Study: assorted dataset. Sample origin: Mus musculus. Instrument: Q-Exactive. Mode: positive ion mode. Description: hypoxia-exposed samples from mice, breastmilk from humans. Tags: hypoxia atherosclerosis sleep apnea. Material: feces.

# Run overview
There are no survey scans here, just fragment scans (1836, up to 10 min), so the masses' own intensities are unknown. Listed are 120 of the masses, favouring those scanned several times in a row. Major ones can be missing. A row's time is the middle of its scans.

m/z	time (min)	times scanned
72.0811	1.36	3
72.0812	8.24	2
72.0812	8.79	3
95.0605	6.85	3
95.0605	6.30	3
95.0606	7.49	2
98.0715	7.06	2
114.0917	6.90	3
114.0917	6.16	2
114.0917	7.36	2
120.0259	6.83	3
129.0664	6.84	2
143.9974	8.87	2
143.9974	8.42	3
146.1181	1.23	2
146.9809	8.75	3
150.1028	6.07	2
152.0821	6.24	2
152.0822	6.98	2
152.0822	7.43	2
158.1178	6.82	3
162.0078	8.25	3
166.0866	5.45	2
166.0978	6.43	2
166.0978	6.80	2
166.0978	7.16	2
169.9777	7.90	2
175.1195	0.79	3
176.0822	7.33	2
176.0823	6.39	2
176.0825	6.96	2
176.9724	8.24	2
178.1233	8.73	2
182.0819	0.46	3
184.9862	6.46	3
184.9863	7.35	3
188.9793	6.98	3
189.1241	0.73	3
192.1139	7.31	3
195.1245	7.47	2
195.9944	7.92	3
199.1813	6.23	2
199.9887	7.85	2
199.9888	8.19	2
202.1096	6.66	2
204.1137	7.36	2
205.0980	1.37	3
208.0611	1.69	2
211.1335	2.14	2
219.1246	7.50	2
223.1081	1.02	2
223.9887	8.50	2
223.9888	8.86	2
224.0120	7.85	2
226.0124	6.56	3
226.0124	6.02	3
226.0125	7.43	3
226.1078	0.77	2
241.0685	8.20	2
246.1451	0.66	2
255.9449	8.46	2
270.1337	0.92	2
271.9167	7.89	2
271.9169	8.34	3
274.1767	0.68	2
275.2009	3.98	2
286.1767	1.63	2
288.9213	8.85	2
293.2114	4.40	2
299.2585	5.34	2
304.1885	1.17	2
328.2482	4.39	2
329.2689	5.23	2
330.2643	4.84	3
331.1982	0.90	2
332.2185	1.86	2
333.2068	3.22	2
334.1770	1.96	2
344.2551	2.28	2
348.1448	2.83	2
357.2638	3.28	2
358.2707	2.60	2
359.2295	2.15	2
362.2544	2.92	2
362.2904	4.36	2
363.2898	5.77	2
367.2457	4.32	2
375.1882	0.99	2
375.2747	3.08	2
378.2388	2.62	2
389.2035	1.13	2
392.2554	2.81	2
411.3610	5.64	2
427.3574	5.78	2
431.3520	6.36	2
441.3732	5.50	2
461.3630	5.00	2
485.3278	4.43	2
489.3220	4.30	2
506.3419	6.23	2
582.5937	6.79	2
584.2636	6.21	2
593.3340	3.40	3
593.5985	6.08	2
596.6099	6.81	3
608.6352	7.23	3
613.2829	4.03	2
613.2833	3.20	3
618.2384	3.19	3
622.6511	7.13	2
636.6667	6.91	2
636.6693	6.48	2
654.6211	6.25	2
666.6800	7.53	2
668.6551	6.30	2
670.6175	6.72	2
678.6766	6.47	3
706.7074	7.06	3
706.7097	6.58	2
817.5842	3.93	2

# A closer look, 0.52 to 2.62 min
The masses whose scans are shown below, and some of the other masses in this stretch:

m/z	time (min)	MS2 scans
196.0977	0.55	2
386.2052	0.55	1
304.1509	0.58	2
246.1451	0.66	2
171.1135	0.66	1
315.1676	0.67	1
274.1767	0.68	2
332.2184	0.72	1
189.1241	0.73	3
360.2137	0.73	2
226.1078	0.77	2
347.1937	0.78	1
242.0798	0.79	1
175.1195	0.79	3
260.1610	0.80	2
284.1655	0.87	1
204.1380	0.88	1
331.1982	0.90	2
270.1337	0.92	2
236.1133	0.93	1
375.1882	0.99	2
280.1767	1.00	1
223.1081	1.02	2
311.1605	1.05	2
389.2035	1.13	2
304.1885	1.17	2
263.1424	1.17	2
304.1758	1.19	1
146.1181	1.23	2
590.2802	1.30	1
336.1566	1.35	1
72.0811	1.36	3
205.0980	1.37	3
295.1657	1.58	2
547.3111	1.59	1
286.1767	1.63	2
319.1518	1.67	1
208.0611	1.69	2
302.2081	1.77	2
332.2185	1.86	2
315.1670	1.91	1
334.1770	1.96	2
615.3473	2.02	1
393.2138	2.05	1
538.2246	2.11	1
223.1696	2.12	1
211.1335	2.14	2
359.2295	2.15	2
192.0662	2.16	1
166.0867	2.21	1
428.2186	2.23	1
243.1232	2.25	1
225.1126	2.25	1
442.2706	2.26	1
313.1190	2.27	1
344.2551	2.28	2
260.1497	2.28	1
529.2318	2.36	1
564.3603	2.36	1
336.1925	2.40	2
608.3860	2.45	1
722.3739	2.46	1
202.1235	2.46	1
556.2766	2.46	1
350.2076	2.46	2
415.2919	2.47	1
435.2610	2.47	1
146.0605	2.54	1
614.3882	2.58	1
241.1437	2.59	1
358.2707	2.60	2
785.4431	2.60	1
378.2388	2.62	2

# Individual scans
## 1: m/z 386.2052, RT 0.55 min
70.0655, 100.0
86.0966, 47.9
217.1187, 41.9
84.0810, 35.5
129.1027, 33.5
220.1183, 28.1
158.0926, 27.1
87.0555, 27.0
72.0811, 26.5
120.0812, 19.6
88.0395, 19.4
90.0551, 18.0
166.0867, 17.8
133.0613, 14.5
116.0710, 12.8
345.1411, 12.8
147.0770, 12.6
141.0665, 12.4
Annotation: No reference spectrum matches. Formula: undetermined. Small ions: 158.0926 C6H12N3O2+, 129.1027 C6H13N2O+, 86.0966 C5H12N+, 84.0810 C5H10N+, 70.0655 C4H8N+. Often a marker: 86.0966 (leucine or isoleucine immonium), 84.0810 (lysine or pipecolate immonium), 70.0655 (proline immonium); isomers are possible.

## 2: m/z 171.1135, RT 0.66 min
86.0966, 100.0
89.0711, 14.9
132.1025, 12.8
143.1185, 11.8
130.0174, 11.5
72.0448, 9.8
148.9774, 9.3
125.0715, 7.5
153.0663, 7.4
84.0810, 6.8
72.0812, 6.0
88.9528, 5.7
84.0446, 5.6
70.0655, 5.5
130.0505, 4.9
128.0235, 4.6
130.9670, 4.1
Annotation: Peaks explained: 143.1185 C7H15N2O+, 132.1025 C6H14NO2+, 89.0711 C3H9N2O+, 86.0966 C5H12N+. C8H15N2O2+; most likely C8H14N2O2 as [M+H]+. No structure assigned.

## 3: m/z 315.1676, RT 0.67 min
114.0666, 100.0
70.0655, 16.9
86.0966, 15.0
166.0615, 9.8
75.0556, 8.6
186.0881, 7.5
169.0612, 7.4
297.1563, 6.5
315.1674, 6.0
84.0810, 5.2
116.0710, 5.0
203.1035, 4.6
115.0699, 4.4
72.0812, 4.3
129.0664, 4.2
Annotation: Ion formula probably C13H23N4O5+. This spectrum alone may not be enough to confirm it.

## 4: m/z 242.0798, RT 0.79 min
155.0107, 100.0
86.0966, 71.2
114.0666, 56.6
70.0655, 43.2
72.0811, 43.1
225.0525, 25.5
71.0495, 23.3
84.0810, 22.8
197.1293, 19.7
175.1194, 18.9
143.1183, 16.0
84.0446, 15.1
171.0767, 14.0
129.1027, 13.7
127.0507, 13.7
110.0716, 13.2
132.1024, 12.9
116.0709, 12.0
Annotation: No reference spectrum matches. Formula: undetermined. Neutral losses: NH3 to 225.0525. Small ions: 114.0666 C4H8N3O+, 86.0966 C5H12N+, 72.0811 C4H10N+, 71.0495 C4H7O+, 70.0655 C4H8N+. Often a marker: 86.0966 (leucine or isoleucine immonium), 70.0655 (proline immonium); isomers are possible.

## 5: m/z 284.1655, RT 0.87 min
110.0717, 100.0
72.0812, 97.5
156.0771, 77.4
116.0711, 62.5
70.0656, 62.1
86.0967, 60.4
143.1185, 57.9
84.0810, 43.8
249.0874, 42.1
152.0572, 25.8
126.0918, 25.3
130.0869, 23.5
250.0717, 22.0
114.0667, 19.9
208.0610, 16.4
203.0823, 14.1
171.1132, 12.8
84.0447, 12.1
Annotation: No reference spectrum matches. Formula: undetermined. Small ions: 110.0717 C5H8N3+, 86.0967 C5H12N+, 84.0810 C5H10N+, 72.0812 C4H10N+, 70.0656 C4H8N+. Often a marker: 110.0717 (histidine immonium), 86.0967 (leucine or isoleucine immonium), 84.0810 (lysine or pipecolate immonium); isomers are possible.

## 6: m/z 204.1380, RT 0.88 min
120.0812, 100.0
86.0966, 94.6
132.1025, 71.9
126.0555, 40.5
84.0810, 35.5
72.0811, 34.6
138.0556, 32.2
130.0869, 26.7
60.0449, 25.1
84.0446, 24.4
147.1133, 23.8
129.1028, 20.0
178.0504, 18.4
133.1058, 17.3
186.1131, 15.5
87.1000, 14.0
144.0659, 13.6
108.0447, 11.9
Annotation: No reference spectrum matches. Formula: undetermined. Small ions: 120.0812 C8H10N+, 86.0966 C5H12N+, 84.0810 C5H10N+, 72.0811 C4H10N+, 60.0449 C2H6NO+. Often a marker: 120.0812 (phenylalanine immonium), 86.0966 (leucine or isoleucine immonium), 84.0810 (lysine or pipecolate immonium); isomers are possible.

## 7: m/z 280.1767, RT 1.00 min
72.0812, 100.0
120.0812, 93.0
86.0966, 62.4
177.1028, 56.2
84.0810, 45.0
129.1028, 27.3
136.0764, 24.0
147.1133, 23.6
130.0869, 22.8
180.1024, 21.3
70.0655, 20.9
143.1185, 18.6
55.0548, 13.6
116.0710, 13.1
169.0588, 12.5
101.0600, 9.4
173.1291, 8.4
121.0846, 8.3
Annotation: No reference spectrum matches. Ranked ion formulas (unconfirmed): C13H22N5O2+ 0.11. Small ions: 147.1133 C6H15N2O2+, 129.1028 C6H13N2O+, 86.0966 C5H12N+, 84.0810 C5H10N+, 72.0812 C4H10N+. Often a marker: 86.0966 (leucine or isoleucine immonium), 84.0810 (lysine or pipecolate immonium); isomers are possible.

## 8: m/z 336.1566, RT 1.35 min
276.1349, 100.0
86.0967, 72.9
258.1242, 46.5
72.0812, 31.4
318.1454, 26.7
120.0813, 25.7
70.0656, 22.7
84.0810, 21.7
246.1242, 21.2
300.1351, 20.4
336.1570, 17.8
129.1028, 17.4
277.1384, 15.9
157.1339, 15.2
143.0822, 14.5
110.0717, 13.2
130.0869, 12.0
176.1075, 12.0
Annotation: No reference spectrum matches. Ranked ion formulas (unconfirmed): C16H22N3O5+ 0.61. If right, neutral C16H21N3O5, [M+H]+. Under C16H22N3O5+: assigned product ions: 276.1349 C14H18N3O3+, 258.1242 C14H16N3O2+, 86.0967 C5H12N+, 72.0812 C4H10N+. Neutral losses: H2O to 318.1454, 2 H2O to 300.1351, C2H4O2 to 276.1349.

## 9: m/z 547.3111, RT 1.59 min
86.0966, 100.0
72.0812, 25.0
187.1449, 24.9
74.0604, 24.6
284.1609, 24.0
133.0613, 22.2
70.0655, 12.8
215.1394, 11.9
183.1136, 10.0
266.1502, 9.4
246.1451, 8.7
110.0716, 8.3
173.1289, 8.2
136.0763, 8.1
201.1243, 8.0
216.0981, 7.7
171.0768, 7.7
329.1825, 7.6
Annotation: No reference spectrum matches. Formula: undetermined. Small ions: 110.0716 C5H8N3+, 86.0966 C5H12N+, 74.0604 C3H8NO+, 72.0812 C4H10N+, 70.0655 C4H8N+. Often a marker: 86.0966 (leucine or isoleucine immonium); isomers are possible.

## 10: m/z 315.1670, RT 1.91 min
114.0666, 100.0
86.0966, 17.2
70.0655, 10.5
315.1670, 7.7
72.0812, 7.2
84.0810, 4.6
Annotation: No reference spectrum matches. Ranked ion formulas (unconfirmed): C13H23N4O5+ 0.89. If right, neutral C13H22N4O5, [M+H]+. Under C13H23N4O5+: peaks explained: 114.0666 C4H8N3O+, 86.0966 C5H12N+, 72.0812 C4H10N+, 70.0655 C4H8N+.

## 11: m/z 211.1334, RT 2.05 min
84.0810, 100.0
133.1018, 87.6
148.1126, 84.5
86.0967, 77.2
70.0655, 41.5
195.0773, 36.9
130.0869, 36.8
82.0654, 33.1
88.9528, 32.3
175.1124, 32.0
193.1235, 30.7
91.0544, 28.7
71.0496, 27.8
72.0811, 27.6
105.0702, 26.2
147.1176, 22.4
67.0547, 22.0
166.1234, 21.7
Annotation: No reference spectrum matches. Formula: undetermined. Neutral losses: H2O to 193.1235, 2 H2O to 175.1124, CH2O2 + H2O to 147.1176. Small ions: 148.1126 C10H14N+, 133.1018 C10H13+, 91.0544 C7H7+, 86.0967 C5H12N+, 71.0496 C4H7O+. Often a marker: 91.0544 (benzyl or tropylium), 86.0967 (leucine or isoleucine immonium); isomers are possible.

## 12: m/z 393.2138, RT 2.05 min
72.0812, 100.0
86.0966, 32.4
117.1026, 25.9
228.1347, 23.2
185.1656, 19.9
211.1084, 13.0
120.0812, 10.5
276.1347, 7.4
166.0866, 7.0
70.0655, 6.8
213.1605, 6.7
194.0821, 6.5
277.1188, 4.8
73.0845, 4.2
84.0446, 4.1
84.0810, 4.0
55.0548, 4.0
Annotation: [M+H]+ of C19H28N4O5; probably Val-Gln-Phe, CC(C)C(N)C(=O)NC(CCC(N)=O)C(=O)NC(Cc1ccccc1)C(=O)O or a near isomer. Likely class: Polypeptides.

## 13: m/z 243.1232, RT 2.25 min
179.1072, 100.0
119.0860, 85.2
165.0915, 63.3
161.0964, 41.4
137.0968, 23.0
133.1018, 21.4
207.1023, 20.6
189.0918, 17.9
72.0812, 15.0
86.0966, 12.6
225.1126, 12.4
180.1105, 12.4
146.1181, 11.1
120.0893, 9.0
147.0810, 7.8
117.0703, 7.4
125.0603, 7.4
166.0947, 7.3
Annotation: Peaks explained: 179.1072 C11H15O2+, 165.0915 C10H13O2+, 161.0964 C11H13O+, 119.0860 C9H11+. Precursor ion composition C12H19O5+; no structure assigned.

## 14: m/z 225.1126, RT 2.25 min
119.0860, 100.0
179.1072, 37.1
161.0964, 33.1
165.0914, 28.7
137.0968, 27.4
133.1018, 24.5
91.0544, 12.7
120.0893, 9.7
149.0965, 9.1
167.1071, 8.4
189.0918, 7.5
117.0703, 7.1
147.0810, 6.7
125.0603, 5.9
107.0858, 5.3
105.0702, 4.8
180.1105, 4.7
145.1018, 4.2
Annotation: Fragment formulas: 179.1072 C11H15O2+, 165.0914 C10H13O2+, 161.0964 C11H13O+, 137.0968 C9H13O+, 133.1018 C10H13+, 119.0860 C9H11+. Ion formula C12H17O4+; adduct and structure open.

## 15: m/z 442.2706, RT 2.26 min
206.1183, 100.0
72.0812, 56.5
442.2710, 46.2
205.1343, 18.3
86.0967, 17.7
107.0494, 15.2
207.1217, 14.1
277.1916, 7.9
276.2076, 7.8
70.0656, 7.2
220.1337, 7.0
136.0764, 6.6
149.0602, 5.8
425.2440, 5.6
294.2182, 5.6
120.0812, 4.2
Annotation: Fragment formulas: 206.1183 C12H16NO2+, 72.0812 C4H10N+. C25H36N3O4+; most likely C25H35N3O4 as [M+H]+. No structure assigned. Likely class: Phenols.
Structure candidates for C25H35N3O4 [M+H]+, most likely first: NCCCCN(CCCNC(=O)CCc1ccc(O)cc1)C(=O)CCc1ccc(O)cc1 (in silico) 17% | O=C(CCc1ccc(O)cc1)NCCCCNCCCNC(=O)CCc1ccc(O)cc1 (in silico) 3% | not listed 80%

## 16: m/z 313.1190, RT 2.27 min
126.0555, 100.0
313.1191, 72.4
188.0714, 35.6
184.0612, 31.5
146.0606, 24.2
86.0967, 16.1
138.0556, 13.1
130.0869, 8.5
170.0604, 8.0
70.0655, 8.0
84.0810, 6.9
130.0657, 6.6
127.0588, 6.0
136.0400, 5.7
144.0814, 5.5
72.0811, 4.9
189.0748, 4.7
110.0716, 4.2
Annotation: Assigned product ions: 188.0714 C11H10NO2+, 184.0612 C8H10NO4+, 146.0606 C9H8NO+, 126.0555 C6H8NO2+. Tentatively Calipyridone C, Cc1cc(O)cc(=O)n1C(Cc1c[nH]c2ccccc12)C(=O)O (C17H16N2O4, [M+H]+).
Structure candidates for C17H16N2O4 [M+H]+, most likely first: Calipyridone C, Cc1cc(O)cc(=O)n1C(Cc1c[nH]c2ccccc12)C(=O)O 50% | 2-(2,6-dihydroxyanilino)-3-(1H-indol-3-yl)propanoic acid, O=C(O)C(Cc1c[nH]c2ccccc12)Nc1c(O)cccc1O 3% | not listed 47%

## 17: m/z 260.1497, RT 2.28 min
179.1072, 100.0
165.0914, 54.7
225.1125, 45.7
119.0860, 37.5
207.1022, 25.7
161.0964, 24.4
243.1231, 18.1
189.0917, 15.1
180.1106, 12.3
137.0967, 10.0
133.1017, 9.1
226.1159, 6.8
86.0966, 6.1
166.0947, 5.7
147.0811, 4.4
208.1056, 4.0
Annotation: Fragments: 225.1125 C12H17O4+, 207.1022 C12H15O3+, 179.1072 C11H15O2+, 165.0914 C10H13O2+, 161.0964 C11H13O+, 119.0860 C9H11+. Ion formula C12H22NO5+; adduct and structure open.

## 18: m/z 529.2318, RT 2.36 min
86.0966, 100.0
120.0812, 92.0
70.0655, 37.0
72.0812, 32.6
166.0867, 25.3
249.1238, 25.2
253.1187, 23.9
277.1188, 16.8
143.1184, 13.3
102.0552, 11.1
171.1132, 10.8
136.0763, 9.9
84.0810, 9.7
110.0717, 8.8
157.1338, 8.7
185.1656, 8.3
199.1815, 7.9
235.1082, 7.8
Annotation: Peaks explained: 120.0812 C8H10N+, 86.0966 C5H12N+, 70.0655 C4H8N+. C26H33N4O8+; most likely C26H32N4O8 as [M+H]+. No structure assigned.
Structure candidates for C26H32N4O8 [M+H]+, most likely first: NC(Cc1ccccc1)C(=O)NC(CCC(=O)O)C(=O)NC(CO)C(=O)NC(Cc1ccccc1)C(=O)O (in silico) 10% | NC(Cc1ccccc1)C(=O)NC(CCC(=O)O)C(=O)NC(Cc1ccccc1)C(=O)NC(CO)C(=O)O (in silico) 3% | not listed 87%

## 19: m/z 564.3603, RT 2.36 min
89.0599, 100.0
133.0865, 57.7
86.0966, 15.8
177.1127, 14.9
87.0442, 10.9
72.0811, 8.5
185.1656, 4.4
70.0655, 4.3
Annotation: Fragment formulas: 177.1127 C8H17O4+, 133.0865 C6H13O3+, 89.0599 C4H9O2+. Ion formula C24H54NO13+; adduct and structure open. Likely class: Organooxygen compounds.

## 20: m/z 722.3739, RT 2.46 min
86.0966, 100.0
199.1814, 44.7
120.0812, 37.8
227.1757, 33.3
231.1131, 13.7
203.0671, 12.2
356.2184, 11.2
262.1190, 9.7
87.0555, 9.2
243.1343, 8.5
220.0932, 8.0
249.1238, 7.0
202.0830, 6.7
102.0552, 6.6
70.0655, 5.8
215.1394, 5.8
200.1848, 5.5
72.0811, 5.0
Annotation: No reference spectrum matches. Formula: undetermined. Small ions: 120.0812 C8H10N+, 102.0552 C4H8NO2+, 87.0555 C3H7N2O+, 86.0966 C5H12N+, 70.0655 C4H8N+. Often a marker: 120.0812 (phenylalanine immonium), 86.0966 (leucine or isoleucine immonium); isomers are possible.

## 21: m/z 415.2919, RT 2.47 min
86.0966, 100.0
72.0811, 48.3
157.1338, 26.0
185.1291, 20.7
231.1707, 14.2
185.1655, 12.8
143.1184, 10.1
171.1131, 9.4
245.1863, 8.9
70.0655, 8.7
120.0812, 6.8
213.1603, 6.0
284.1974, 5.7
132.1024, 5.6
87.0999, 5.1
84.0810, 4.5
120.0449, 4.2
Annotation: Fragment formulas: 86.0966 C5H12N+, 72.0811 C4H10N+. C20H39N4O5+; most likely C20H38N4O5 as [M+H]+. No structure assigned. Likely class: Polypeptides.
Structure candidates for C20H38N4O5 [M+H]+, most likely first: CCC(C)C(NC(=O)C(NC(=O)C(NC(=O)C(C)N)C(C)CC)C(C)C)C(=O)O (in silico) 7% | CCC(C)C(NC(=O)C(C)N)C(=O)NC(C(=O)NC(CC(C)C)C(=O)O)C(C)C (in silico) 3% | not listed 90%

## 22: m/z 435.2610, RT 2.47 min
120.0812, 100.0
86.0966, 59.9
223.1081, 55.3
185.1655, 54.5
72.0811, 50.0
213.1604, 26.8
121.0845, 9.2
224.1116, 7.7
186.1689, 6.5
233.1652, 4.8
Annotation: Assigned product ions: 223.1081 C11H15N2O3+, 120.0812 C8H10N+, 86.0966 C5H12N+. C22H35N4O5+; most likely C22H34N4O5 as [M+H]+. No structure assigned. Likely class: Polypeptides.
Structure candidates for C22H34N4O5 [M+H]+, most likely first: CC(C)CC(NC(=O)C(N)C(C)C)C(=O)NC(Cc1ccccc1)C(=O)NCC(=O)O (in silico) 12% | CCC(C)C(NC(=O)C(N)C(C)C)C(=O)NC(Cc1ccccc1)C(=O)NCC(=O)O (in silico) 3% | not listed 85%

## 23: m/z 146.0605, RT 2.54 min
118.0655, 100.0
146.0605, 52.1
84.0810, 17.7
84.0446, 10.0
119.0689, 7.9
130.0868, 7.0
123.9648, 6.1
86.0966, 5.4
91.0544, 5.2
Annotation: Fragments: 118.0655 C8H8N+, 91.0544 C7H7+. Ion formula C9H8NO+; adduct and structure open. Likely class: Indoles and derivatives.

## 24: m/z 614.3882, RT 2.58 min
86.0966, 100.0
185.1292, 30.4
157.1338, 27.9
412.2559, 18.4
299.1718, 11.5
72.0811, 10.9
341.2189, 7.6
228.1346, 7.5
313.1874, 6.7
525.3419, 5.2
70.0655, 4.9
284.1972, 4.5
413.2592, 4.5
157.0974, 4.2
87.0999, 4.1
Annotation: Peaks explained: 412.2559 C19H34N5O5+, 228.1346 C10H18N3O3+, 185.1292 C9H17N2O2+, 157.1338 C8H17N2O+, 86.0966 C5H12N+, 72.0811 C4H10N+. C28H52N7O8+; most likely C28H51N7O8 as [M+H]+. No structure assigned.

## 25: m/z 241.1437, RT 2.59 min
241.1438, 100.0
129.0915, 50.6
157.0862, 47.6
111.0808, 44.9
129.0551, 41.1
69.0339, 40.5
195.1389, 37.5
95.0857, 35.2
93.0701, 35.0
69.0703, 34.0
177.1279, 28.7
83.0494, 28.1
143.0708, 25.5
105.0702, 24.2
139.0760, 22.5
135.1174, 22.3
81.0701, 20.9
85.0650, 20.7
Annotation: Assigned product ions: 195.1389 C12H19O2+, 157.0862 C8H13O3+, 129.0915 C7H13O2+, 129.0551 C6H9O3+, 111.0808 C7H11O+, 69.0339 C4H5O+. C13H21O4+; most likely C13H20O4 as [M+H]+. No structure assigned.

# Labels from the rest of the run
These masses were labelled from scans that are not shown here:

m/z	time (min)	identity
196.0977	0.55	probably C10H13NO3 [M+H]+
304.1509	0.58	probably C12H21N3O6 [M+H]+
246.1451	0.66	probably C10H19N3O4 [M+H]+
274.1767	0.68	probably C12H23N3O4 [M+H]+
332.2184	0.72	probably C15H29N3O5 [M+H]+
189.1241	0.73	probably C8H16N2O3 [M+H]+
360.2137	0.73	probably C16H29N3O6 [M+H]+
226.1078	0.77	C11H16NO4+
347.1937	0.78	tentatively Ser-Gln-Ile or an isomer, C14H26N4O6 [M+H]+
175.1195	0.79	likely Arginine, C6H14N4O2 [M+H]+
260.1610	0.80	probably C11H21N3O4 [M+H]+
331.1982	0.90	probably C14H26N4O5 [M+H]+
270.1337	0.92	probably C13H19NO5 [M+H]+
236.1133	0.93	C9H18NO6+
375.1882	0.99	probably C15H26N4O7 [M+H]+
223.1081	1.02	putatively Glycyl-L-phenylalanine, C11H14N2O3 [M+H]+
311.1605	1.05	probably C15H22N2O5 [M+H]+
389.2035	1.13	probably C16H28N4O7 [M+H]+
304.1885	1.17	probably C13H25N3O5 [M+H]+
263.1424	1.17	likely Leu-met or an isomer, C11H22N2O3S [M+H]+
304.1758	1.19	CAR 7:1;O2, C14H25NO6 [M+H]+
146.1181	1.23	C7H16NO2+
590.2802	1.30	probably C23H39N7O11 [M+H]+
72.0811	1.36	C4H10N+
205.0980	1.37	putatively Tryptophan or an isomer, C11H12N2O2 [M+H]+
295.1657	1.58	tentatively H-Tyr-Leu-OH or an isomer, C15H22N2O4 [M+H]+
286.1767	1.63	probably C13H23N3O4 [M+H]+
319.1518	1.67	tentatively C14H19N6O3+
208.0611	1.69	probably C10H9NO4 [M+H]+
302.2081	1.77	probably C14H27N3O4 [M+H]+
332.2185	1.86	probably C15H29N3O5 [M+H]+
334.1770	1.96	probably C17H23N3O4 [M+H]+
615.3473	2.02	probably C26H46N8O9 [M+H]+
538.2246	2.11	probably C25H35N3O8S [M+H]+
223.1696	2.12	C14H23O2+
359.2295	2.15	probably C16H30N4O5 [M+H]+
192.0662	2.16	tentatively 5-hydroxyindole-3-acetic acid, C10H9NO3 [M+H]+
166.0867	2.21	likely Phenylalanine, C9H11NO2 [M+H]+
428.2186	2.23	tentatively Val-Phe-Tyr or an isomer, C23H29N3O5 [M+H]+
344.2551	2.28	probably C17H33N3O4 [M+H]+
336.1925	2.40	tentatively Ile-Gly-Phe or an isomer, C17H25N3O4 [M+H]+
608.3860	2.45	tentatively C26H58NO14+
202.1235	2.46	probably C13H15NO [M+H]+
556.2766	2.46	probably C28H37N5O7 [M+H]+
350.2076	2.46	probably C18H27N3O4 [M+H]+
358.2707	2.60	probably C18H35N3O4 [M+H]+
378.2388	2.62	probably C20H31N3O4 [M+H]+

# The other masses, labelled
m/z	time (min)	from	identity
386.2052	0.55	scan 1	unknown
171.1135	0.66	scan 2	probably C8H14N2O2 [M+H]+
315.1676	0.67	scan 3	tentatively C13H23N4O5+
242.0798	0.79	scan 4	unknown
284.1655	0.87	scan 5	unknown
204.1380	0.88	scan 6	unknown
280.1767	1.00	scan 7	unknown
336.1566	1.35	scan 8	unknown
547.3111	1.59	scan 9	unknown
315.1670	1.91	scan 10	unknown
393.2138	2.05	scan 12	likely Val-Gln-Phe or an isomer, C19H28N4O5 [M+H]+
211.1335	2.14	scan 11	unknown
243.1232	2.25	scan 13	C12H19O5+
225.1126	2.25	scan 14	C12H17O4+
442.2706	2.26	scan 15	probably C25H35N3O4 [M+H]+
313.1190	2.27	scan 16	tentatively Calipyridone C, C17H16N2O4 [M+H]+
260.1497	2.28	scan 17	C12H22NO5+
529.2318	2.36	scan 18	probably C26H32N4O8 [M+H]+
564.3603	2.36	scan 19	C24H54NO13+
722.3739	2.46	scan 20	unknown
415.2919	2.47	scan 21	probably C20H38N4O5 [M+H]+
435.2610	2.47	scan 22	probably C22H34N4O5 [M+H]+
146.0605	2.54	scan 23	C9H8NO+
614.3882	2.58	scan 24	probably C28H51N7O8 [M+H]+
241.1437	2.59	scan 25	probably C13H20O4 [M+H]+
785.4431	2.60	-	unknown